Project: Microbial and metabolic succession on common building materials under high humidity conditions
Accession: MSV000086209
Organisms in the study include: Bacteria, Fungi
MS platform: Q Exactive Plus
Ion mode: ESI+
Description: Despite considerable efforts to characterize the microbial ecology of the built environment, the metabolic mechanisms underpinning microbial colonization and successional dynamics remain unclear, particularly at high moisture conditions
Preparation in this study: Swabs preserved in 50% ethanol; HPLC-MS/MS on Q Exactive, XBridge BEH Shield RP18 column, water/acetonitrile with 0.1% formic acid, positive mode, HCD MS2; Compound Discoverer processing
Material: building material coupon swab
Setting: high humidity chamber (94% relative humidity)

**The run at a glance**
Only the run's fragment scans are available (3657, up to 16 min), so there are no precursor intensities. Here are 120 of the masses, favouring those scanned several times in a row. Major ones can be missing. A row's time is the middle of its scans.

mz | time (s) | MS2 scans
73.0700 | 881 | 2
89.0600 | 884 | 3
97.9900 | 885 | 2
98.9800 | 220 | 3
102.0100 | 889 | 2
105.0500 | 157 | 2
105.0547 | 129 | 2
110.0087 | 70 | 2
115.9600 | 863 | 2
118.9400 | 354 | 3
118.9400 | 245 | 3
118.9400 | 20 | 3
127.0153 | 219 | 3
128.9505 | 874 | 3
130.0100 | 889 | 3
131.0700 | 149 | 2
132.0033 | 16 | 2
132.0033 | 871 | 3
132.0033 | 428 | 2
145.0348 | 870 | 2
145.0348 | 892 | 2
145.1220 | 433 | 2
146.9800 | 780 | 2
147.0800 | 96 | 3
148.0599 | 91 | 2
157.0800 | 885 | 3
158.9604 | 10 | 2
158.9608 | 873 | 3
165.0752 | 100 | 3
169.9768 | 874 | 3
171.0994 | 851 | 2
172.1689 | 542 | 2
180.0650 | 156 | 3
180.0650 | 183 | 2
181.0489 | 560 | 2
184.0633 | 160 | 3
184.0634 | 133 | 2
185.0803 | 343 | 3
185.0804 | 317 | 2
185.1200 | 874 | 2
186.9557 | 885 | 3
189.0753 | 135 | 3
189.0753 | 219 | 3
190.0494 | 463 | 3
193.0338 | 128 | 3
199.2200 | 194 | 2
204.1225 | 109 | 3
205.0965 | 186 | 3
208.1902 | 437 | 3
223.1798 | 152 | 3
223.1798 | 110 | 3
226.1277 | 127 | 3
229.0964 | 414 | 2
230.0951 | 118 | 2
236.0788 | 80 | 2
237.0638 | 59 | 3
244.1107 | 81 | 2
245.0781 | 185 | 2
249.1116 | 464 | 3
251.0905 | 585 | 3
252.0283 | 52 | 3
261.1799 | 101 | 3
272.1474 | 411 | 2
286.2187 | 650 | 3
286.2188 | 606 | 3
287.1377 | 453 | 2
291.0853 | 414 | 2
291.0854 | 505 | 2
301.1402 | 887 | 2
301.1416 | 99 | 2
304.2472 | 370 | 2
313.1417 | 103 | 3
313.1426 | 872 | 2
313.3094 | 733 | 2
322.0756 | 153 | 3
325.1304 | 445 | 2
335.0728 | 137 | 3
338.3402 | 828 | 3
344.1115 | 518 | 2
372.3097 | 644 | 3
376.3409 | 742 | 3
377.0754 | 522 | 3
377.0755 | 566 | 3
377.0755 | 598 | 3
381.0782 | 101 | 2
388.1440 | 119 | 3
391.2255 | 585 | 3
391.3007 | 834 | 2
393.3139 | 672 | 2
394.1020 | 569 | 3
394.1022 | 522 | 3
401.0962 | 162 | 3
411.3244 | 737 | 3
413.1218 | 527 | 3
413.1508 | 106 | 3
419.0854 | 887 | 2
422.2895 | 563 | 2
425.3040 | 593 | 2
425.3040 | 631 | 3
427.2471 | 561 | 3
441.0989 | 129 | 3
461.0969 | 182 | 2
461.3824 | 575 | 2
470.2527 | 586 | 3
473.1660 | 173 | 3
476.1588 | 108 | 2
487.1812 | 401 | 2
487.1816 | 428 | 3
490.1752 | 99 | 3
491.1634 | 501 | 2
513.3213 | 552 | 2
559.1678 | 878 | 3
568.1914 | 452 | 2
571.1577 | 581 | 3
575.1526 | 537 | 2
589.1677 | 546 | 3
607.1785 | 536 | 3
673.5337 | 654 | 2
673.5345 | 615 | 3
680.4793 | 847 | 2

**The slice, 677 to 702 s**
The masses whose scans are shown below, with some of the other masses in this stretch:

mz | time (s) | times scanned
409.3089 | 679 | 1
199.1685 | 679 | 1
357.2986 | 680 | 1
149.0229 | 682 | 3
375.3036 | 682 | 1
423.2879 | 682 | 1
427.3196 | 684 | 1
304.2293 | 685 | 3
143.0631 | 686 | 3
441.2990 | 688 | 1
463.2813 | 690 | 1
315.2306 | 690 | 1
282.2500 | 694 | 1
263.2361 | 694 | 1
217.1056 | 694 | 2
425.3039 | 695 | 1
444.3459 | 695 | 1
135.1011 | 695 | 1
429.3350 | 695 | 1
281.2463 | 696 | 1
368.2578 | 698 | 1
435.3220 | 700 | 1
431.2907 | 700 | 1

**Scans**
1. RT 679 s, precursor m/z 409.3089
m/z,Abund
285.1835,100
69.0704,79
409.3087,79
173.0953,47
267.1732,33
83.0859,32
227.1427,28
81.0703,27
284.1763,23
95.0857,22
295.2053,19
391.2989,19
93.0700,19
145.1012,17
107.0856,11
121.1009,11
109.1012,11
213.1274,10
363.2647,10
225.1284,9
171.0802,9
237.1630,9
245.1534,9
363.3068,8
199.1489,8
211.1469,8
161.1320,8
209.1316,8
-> Ion formula C28H41O2+; adduct and structure open.
Fragment ions: 69.0704: C5H9+; 81.0703: C6H9+; 83.0859: C6H11+; 93.0700: C7H9+; 95.0857: C7H11+; 107.0856: C8H11+; 109.1012: C8H13+; 121.1009: C9H13+; 145.1012: C11H13+; 161.1320: C12H17+; 171.0802: C12H11O+; 173.0953: C12H13O+; 199.1489: C15H19+; 209.1316: C16H17+; 211.1469: C16H19+ (C12H22O2 lost); 213.1274: C15H17O+ (C13H24O lost); 225.1284: C16H17O+ (C12H24O lost); 227.1427: C16H19O+ (C12H22O lost); 237.1630: C18H21+ (C10H20O2 lost); 245.1534: C16H21O2+ (C12H20 lost); 267.1732: C19H23O+ (C9H18O lost); 284.1763: C19H24O2+•; 285.1835: C19H25O2+ (C9H16 lost); 295.2053: C21H27O+ (C7H14O lost); 391.2989: C28H39O+ (H2O lost); 409.3087: C28H41O2+ precursor

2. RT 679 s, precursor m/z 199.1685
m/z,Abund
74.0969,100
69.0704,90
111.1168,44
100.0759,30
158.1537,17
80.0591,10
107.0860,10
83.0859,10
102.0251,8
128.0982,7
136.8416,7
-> Ion C12H23O2+, likely [M+H]+ of C12H22O2; structure open.

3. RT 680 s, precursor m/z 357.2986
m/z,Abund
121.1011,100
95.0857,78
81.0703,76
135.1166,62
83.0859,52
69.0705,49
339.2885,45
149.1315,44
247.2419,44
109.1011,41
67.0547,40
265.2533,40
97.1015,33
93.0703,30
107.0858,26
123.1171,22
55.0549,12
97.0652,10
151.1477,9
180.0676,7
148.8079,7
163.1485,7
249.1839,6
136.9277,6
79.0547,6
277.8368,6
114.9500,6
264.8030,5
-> [M+H]+ of MG 18:1, C21H40O4.
Fragment ions: 55.0549: C4H7+; 67.0547: C5H7+; 69.0705: C5H9+; 79.0547: C6H7+; 81.0703: C6H9+; 83.0859: C6H11+; 93.0703: C7H9+; 95.0857: C7H11+; 97.0652: C6H9O+; 97.1015: C7H13+; 107.0858: C8H11+; 109.1011: C8H13+; 121.1011: C9H13+; 123.1171: C9H15+; 135.1166: C10H15+; 149.1315: C11H17+; 151.1477: C11H19+; 163.1485: C12H19+; 247.2419: C18H31+; 265.2533: C18H33O+ (C3H8O3 lost); 339.2885: C21H39O3+ (H2O lost)

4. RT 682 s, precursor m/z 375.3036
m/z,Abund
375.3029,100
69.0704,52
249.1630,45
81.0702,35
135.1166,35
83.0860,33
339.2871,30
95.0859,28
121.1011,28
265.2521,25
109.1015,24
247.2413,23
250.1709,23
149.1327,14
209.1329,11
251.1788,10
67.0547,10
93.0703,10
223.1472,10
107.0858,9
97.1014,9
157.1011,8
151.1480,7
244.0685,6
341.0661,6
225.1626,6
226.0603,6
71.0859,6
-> Best ion formula, uncertain: C28H39+. This ion alone may not settle the call.
Fragment ions: 67.0547: C5H7+; 69.0704: C5H9+; 71.0859: C5H11+; 81.0702: C6H9+; 83.0860: C6H11+; 93.0703: C7H9+; 95.0859: C7H11+; 97.1014: C7H13+; 107.0858: C8H11+; 109.1015: C8H13+; 121.1011: C9H13+; 135.1166: C10H15+; 149.1327: C11H17+; 151.1480: C11H19+; 157.1011: C12H13+; 209.1329: C16H17+ (C12H22 lost); 223.1472: C17H19+ (C11H20 lost); 225.1626: C17H21+ (C11H18 lost); 247.2413: C18H31+ (C10H8 lost); 249.1630: C19H21+ (C9H18 lost); 250.1709: C19H22+•; 251.1788: C19H23+ (C9H16 lost); 375.3029: C28H39+ precursor

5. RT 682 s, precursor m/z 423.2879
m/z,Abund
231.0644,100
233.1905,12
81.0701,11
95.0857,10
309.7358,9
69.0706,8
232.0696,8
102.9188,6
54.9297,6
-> Best ion formula, uncertain: C28H39O3+. Some main peaks are unassigned, so the spectrum may be mixed.

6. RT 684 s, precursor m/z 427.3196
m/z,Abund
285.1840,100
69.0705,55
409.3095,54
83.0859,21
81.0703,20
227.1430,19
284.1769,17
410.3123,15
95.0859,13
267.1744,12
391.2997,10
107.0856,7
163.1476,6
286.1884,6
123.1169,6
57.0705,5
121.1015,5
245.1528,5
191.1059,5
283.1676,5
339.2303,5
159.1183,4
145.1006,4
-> Ion formula C28H43O3+; adduct and structure open.
Fragment ions: 57.0705: C4H9+; 69.0705: C5H9+; 81.0703: C6H9+; 83.0859: C6H11+; 95.0859: C7H11+; 107.0856: C8H11+; 121.1015: C9H13+; 123.1169: C9H15+; 145.1006: C11H13+; 163.1476: C12H19+; 191.1059: C12H15O2+; 227.1430: C16H19O+; 245.1528: C16H21O2+ (C12H22O lost); 267.1744: C19H23O+ (C9H20O2 lost); 283.1676: C19H23O2+ (C9H20O lost); 284.1769: C19H24O2+•; 285.1840: C19H25O2+ (C9H18O lost); 339.2303: C23H31O2+ (C5H12O lost); 391.2997: C28H39O+ (2 H2O lost); 409.3095: C28H41O2+ (H2O lost)

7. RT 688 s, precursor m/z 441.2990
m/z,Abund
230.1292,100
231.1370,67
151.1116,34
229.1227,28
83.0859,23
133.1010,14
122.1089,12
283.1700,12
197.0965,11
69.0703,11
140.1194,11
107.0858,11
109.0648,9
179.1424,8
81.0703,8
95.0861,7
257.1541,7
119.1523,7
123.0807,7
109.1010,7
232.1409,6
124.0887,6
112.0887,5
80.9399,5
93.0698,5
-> Ion C28H41O4+, likely [M+H]+ of C28H40O4; structure open.
Fragment ions: 69.0703: C5H9+; 81.0703: C6H9+; 83.0859: C6H11+; 93.0698: C7H9+; 95.0861: C7H11+; 107.0858: C8H11+; 109.0648: C7H9O+; 109.1010: C8H13+; 123.0807: C8H11O+; 133.1010: C10H13+; 151.1116: C10H15O+; 179.1424: C12H19O+; 197.0965: C14H13O+; 229.1227: C15H17O2+; 230.1292: C15H18O2+•; 231.1370: C15H19O2+; 257.1541: C17H21O2+ (C11H20O2 lost); 283.1700: C19H23O2+ (C9H18O2 lost)

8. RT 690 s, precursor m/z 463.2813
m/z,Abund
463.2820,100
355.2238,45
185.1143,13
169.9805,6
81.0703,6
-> Appears at about the same time as scan 7, and together they fit one molecule, C28H40O4, as [M+H]+ there and [M+Na]+ here. [M+Na]+ of C28H40O4; best candidate, uncertain: Jiangxienone, CC(C)C(C)C=CC(C)C1CCC2C(=CC(=O)OC3(C)CCC=CC3=O)C(=O)CCC21C. A better scan would help confirm this.
Ranked candidates for C28H40O4 [M+Na]+: Jiangxienone, CC(C)C(C)C=CC(C)C1CCC2C(=CC(=O)OC3(C)CCC=CC3=O)C(=O)CCC21C (65%); none of these (35%)
Fragment ions: 81.0703: C6H9+; 185.1143: C8H18NaO3+; 355.2238: C21H32NaO3+ (C7H8O lost); 463.2820: C28H40NaO4+ precursor

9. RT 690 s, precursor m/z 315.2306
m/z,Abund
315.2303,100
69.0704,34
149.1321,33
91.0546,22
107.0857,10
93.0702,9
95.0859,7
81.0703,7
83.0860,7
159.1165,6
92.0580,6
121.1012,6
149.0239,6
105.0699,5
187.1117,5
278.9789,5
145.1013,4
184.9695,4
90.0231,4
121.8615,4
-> Best ion formula, uncertain: C21H31O2+.
Fragment ions: 69.0704: C5H9+; 81.0703: C6H9+; 83.0860: C6H11+; 91.0546: C7H7+; 93.0702: C7H9+; 95.0859: C7H11+; 105.0699: C8H9+; 107.0857: C8H11+; 121.1012: C9H13+ (C12H18O2 lost); 145.1013: C11H13+ (C10H18O2 lost); 149.1321: C11H17+ (C10H14O2 lost); 159.1165: C12H15+ (C9H16O2 lost); 187.1117: C13H15O+ (C8H16O lost); 315.2303: C21H31O2+ precursor

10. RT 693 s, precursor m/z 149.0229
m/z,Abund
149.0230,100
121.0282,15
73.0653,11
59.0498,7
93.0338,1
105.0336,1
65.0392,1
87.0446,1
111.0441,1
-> Ion formula C8H5O3+; adduct and structure open.

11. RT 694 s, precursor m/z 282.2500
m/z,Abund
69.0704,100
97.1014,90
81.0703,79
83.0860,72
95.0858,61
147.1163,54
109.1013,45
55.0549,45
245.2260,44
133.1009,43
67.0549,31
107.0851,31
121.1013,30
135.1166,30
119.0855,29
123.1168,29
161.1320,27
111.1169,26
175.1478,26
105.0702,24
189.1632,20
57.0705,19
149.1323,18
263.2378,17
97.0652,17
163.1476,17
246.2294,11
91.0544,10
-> Ion formula C18H33O2+; adduct and structure open. What was isolated is the M+1 isotope of that ion.

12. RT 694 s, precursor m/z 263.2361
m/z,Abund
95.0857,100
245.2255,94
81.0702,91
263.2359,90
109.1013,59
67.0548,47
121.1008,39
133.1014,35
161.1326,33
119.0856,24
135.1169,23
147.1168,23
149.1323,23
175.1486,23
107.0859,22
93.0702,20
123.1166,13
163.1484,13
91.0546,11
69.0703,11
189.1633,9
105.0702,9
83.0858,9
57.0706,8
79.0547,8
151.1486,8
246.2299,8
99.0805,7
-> Ion formula C18H31O+; adduct and structure open. Likely class: Fatty Acyls.
Fragment ions: 57.0706: C4H9+; 67.0548: C5H7+ (C13H24O lost); 69.0703: C5H9+ (C13H22O lost); 79.0547: C6H7+ (C12H24O lost); 81.0702: C6H9+ (C12H22O lost); 83.0858: C6H11+ (C12H20O lost); 91.0546: C7H7+ (C11H24O lost); 93.0702: C7H9+ (C11H22O lost); 95.0857: C7H11+ (C11H20O lost); 99.0805: C6H11O+ (C12H20 lost); 105.0702: C8H9+ (C10H22O lost); 107.0859: C8H11+ (C10H20O lost); 109.1013: C8H13+ (C10H18O lost); 119.0856: C9H11+ (C9H20O lost); 121.1008: C9H13+ (C9H18O lost); 123.1166: C9H15+ (C9H16O lost); 133.1014: C10H13+ (C8H18O lost); 135.1169: C10H15+ (C8H16O lost); 147.1168: C11H15+ (C7H16O lost); 149.1323: C11H17+ (C7H14O lost); 151.1486: C11H19+ (C7H12O lost); 161.1326: C12H17+ (C6H14O lost); 163.1484: C12H19+ (C6H12O lost); 175.1486: C13H19+ (C5H12O lost); 189.1633: C14H21+ (C4H10O lost); 245.2255: C18H29+ (H2O lost); 263.2359: C18H31O+ precursor

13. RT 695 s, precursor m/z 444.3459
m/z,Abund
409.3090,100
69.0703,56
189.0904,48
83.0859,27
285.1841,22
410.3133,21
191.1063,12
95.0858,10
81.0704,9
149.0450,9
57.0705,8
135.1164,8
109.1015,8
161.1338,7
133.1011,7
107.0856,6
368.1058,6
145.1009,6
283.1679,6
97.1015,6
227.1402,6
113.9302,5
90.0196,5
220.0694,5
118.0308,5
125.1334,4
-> Ion C28H46NO3+, likely [M+NH4]+ of C28H42O3; structure open.
Ranked candidates for C28H42O3 [M+NH4]+: (14alpha,22e)-14-hydroxyergosta-7,22-diene-3,6-dione, CC(C)C(C)C=CC(C)C1CCC2(O)C3=CC(=O)C4CC(=O)CCC4(C)C3CCC12C (10%); none of these (90%)
Fragment ions: 57.0705: C4H9+; 69.0703: C5H9+; 81.0704: C6H9+; 83.0859: C6H11+; 95.0858: C7H11+; 97.1015: C7H13+; 107.0856: C8H11+; 109.1015: C8H13+; 133.1011: C10H13+; 135.1164: C10H15+; 145.1009: C11H13+; 189.0904: C12H13O2+; 191.1063: C12H15O2+; 285.1841: C19H25O2+ (C9H21NO lost); 409.3090: C28H41O2+ (H2O + NH3 lost)

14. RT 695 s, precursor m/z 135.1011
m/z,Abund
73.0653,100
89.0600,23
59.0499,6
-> [M+H]+ of C6H14O3, probably 2-(2-Ethoxyethoxy)ethanol, CCOCCOCCO. Likely class: Organooxygen compounds.
Ranked candidates for C6H14O3 [M+H]+: 2-(2-Ethoxyethoxy)ethanol, CCOCCOCCO (80%); none of these (20%)
Fragment ions: 59.0499: C3H7O+ (C3H8O2 lost); 73.0653: C4H9O+ (*CCOCC); 89.0600: C4H9O2+ (C2H6O lost)

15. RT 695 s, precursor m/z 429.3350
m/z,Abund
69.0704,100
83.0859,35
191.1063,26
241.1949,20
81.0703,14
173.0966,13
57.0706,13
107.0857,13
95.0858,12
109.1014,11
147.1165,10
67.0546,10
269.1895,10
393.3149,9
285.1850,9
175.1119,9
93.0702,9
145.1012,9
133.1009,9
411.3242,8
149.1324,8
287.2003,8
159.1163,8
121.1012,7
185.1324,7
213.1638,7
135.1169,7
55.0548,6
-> Tentative: Ergosterol peroxide (C28H44O3, [M+H]+), CC(C)C(C)C=CC(C)C1CCC2C1(C)CCC1C23C=CC2(CC(O)CCC12C)OO3, or a close isomer.
Fragment ions: 55.0548: C4H7+; 57.0706: C4H9+; 67.0546: C5H7+; 69.0704: C5H9+; 81.0703: C6H9+; 83.0859: C6H11+; 93.0702: C7H9+; 95.0858: C7H11+; 107.0857: C8H11+; 109.1014: C8H13+; 121.1012: C9H13+; 133.1009: C10H13+; 135.1169: C10H15+; 145.1012: C11H13+; 147.1165: C11H15+; 149.1324: C11H17+; 159.1163: C12H15+; 175.1119: C12H15O+; 241.1949: C18H25+ (C10H20O3 lost); 269.1895: C19H25O+ (C9H20O2 lost); 285.1850: C19H25O2+ (C9H20O lost); 287.2003: C19H27O2+ (C9H18O lost); 393.3149: C28H41O+ (2 H2O lost); 411.3242: C28H43O2+ (H2O lost)

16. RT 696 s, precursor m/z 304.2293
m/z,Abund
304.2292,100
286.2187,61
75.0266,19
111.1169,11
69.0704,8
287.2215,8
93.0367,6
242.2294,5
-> Neutral losses: H2O to 286.2187. Candidate ion formulas, none certain: C16H34NO2S+ 0.63. The first would be C16H33NO2S as [M+H]+. Under C16H34NO2S+: fragment formulas: 286.2187 C16H32NOS+, 111.1169 C8H15+, 93.0367 C3H9OS+, 75.0266 C3H7S+, 69.0704 C5H9+. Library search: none.

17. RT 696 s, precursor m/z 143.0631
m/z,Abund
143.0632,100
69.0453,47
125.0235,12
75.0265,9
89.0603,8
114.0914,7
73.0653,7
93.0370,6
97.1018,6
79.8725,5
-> Ion C6H11N2S+, likely [M+H]+ of C6H10N2S; structure open. A better scan would help confirm this.
Ranked candidates for C6H10N2S [M+H]+: 2-pyrazol-1-ylpropane-2-thiol, CC(C)(S)n1cccn1 (12%); 3-imidazol-1-ylpropane-1-thiol, SCCCn1ccnc1 (5%); 1-imidazol-1-ylpropane-2-thiol, CC(S)Cn1ccnc1 (4%); none of these (79%)
Fragment ions: 69.0453: C3H5N2+ (C3H6S lost); 75.0265: C3H7S+ (C3H4N2 lost); 143.0632: C6H11N2S+ precursor

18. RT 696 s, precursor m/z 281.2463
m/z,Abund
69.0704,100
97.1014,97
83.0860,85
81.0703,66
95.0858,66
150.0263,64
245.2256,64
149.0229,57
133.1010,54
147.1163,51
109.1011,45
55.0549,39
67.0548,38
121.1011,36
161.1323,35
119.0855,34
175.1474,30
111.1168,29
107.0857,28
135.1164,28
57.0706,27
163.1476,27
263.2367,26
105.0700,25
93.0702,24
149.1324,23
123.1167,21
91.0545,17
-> Ion formula C18H33O2+; adduct and structure open.
Fragment ions: 55.0549: C4H7+; 57.0706: C4H9+; 67.0548: C5H7+; 69.0704: C5H9+; 81.0703: C6H9+; 83.0860: C6H11+ (C12H22O2 lost); 91.0545: C7H7+; 93.0702: C7H9+ (C11H24O2 lost); 95.0858: C7H11+ (C11H22O2 lost); 97.1014: C7H13+ (C11H20O2 lost); 105.0700: C8H9+; 107.0857: C8H11+ (C10H22O2 lost); 109.1011: C8H13+ (C10H20O2 lost); 111.1168: C8H15+ (C10H18O2 lost); 119.0855: C9H11+; 121.1011: C9H13+ (C9H20O2 lost); 123.1167: C9H15+ (C9H18O2 lost); 133.1010: C10H13+; 135.1164: C10H15+ (C8H18O2 lost); 147.1163: C11H15+; 149.1324: C11H17+ (C7H16O2 lost); 163.1476: C12H19+ (C6H14O2 lost); 245.2256: C18H29+ (2 H2O lost); 263.2367: C18H31O+ (H2O lost)

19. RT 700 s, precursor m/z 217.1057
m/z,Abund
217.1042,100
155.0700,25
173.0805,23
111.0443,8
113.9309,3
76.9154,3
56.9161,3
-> Small ions: 111.0443 C6H7O2+. Candidate ion formulas, none certain: C10H17O5+ 0.32. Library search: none.

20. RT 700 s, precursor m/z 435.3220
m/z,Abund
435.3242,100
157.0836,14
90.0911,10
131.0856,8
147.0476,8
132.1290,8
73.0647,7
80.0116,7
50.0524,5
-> Ion formula C28H44NaO2+; adduct and structure open. This ion alone may not settle the call.

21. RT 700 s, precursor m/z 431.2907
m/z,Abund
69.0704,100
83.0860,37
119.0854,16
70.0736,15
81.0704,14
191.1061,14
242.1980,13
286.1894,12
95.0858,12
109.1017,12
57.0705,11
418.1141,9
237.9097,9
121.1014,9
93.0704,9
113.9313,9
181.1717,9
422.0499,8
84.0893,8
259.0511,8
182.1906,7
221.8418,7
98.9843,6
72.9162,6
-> Ion formula C28H40NaO2+; adduct and structure open. This ion alone may not settle the call.
Fragment ions: 57.0705: C4H9+; 69.0704: C5H9+; 81.0704: C6H9+; 83.0860: C6H11+; 93.0704: C7H9+; 95.0858: C7H11+; 109.1017: C8H13+; 119.0854: C9H11+; 121.1014: C9H13+; 191.1061: C12H15O2+; 286.1894: C17H27NaO2+•

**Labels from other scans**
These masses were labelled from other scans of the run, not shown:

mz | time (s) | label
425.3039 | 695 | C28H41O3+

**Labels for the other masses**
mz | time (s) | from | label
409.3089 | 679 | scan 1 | C28H41O2+
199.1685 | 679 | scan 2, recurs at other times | probably C12H22O2 [M+H]+ (perhaps background, or a peak's tail)
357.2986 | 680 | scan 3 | MG 18:1, C21H40O4 [M+H]+
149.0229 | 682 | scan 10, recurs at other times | probably C8H5O3+ (perhaps background, or a peak's tail)
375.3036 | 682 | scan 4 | tentatively C28H39+
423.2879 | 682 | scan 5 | tentatively C28H39O3+ (the spectrum may be mixed)
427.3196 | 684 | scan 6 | C28H43O3+
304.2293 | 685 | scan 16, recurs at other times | unlabelled (perhaps background, or a peak's tail)
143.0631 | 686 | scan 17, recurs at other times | probably C6H10N2S [M+H]+ (perhaps background, or a peak's tail)
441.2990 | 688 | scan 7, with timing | probably [M+H]+ of the molecule that gives 463.2813 (tentatively Jiangxienone)
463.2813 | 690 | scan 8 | tentatively Jiangxienone, C28H40O4 [M+Na]+
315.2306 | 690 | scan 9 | tentatively C21H31O2+
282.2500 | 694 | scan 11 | perhaps an isotope peak of C18H33O2+
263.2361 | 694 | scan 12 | C18H31O+
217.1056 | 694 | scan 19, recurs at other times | unlabelled (perhaps background, or a peak's tail)
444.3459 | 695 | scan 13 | probably C28H42O3 [M+NH4]+
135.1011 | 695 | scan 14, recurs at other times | likely 2-(2-Ethoxyethoxy)ethanol, C6H14O3 [M+H]+, usually a lab contaminant (perhaps background, or a peak's tail)
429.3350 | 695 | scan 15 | tentatively Ergosterol peroxide or an isomer, C28H44O3 [M+H]+
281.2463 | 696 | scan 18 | C18H33O2+
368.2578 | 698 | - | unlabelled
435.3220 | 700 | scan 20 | probably C28H44NaO2+
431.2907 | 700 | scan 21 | probably C28H40NaO2+

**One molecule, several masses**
- At 690 s, 2 masses probably come from one molecule, tentatively Jiangxienone (C28H40O4): 463.2813 [M+Na]+ and 441.2990 [M+H]+.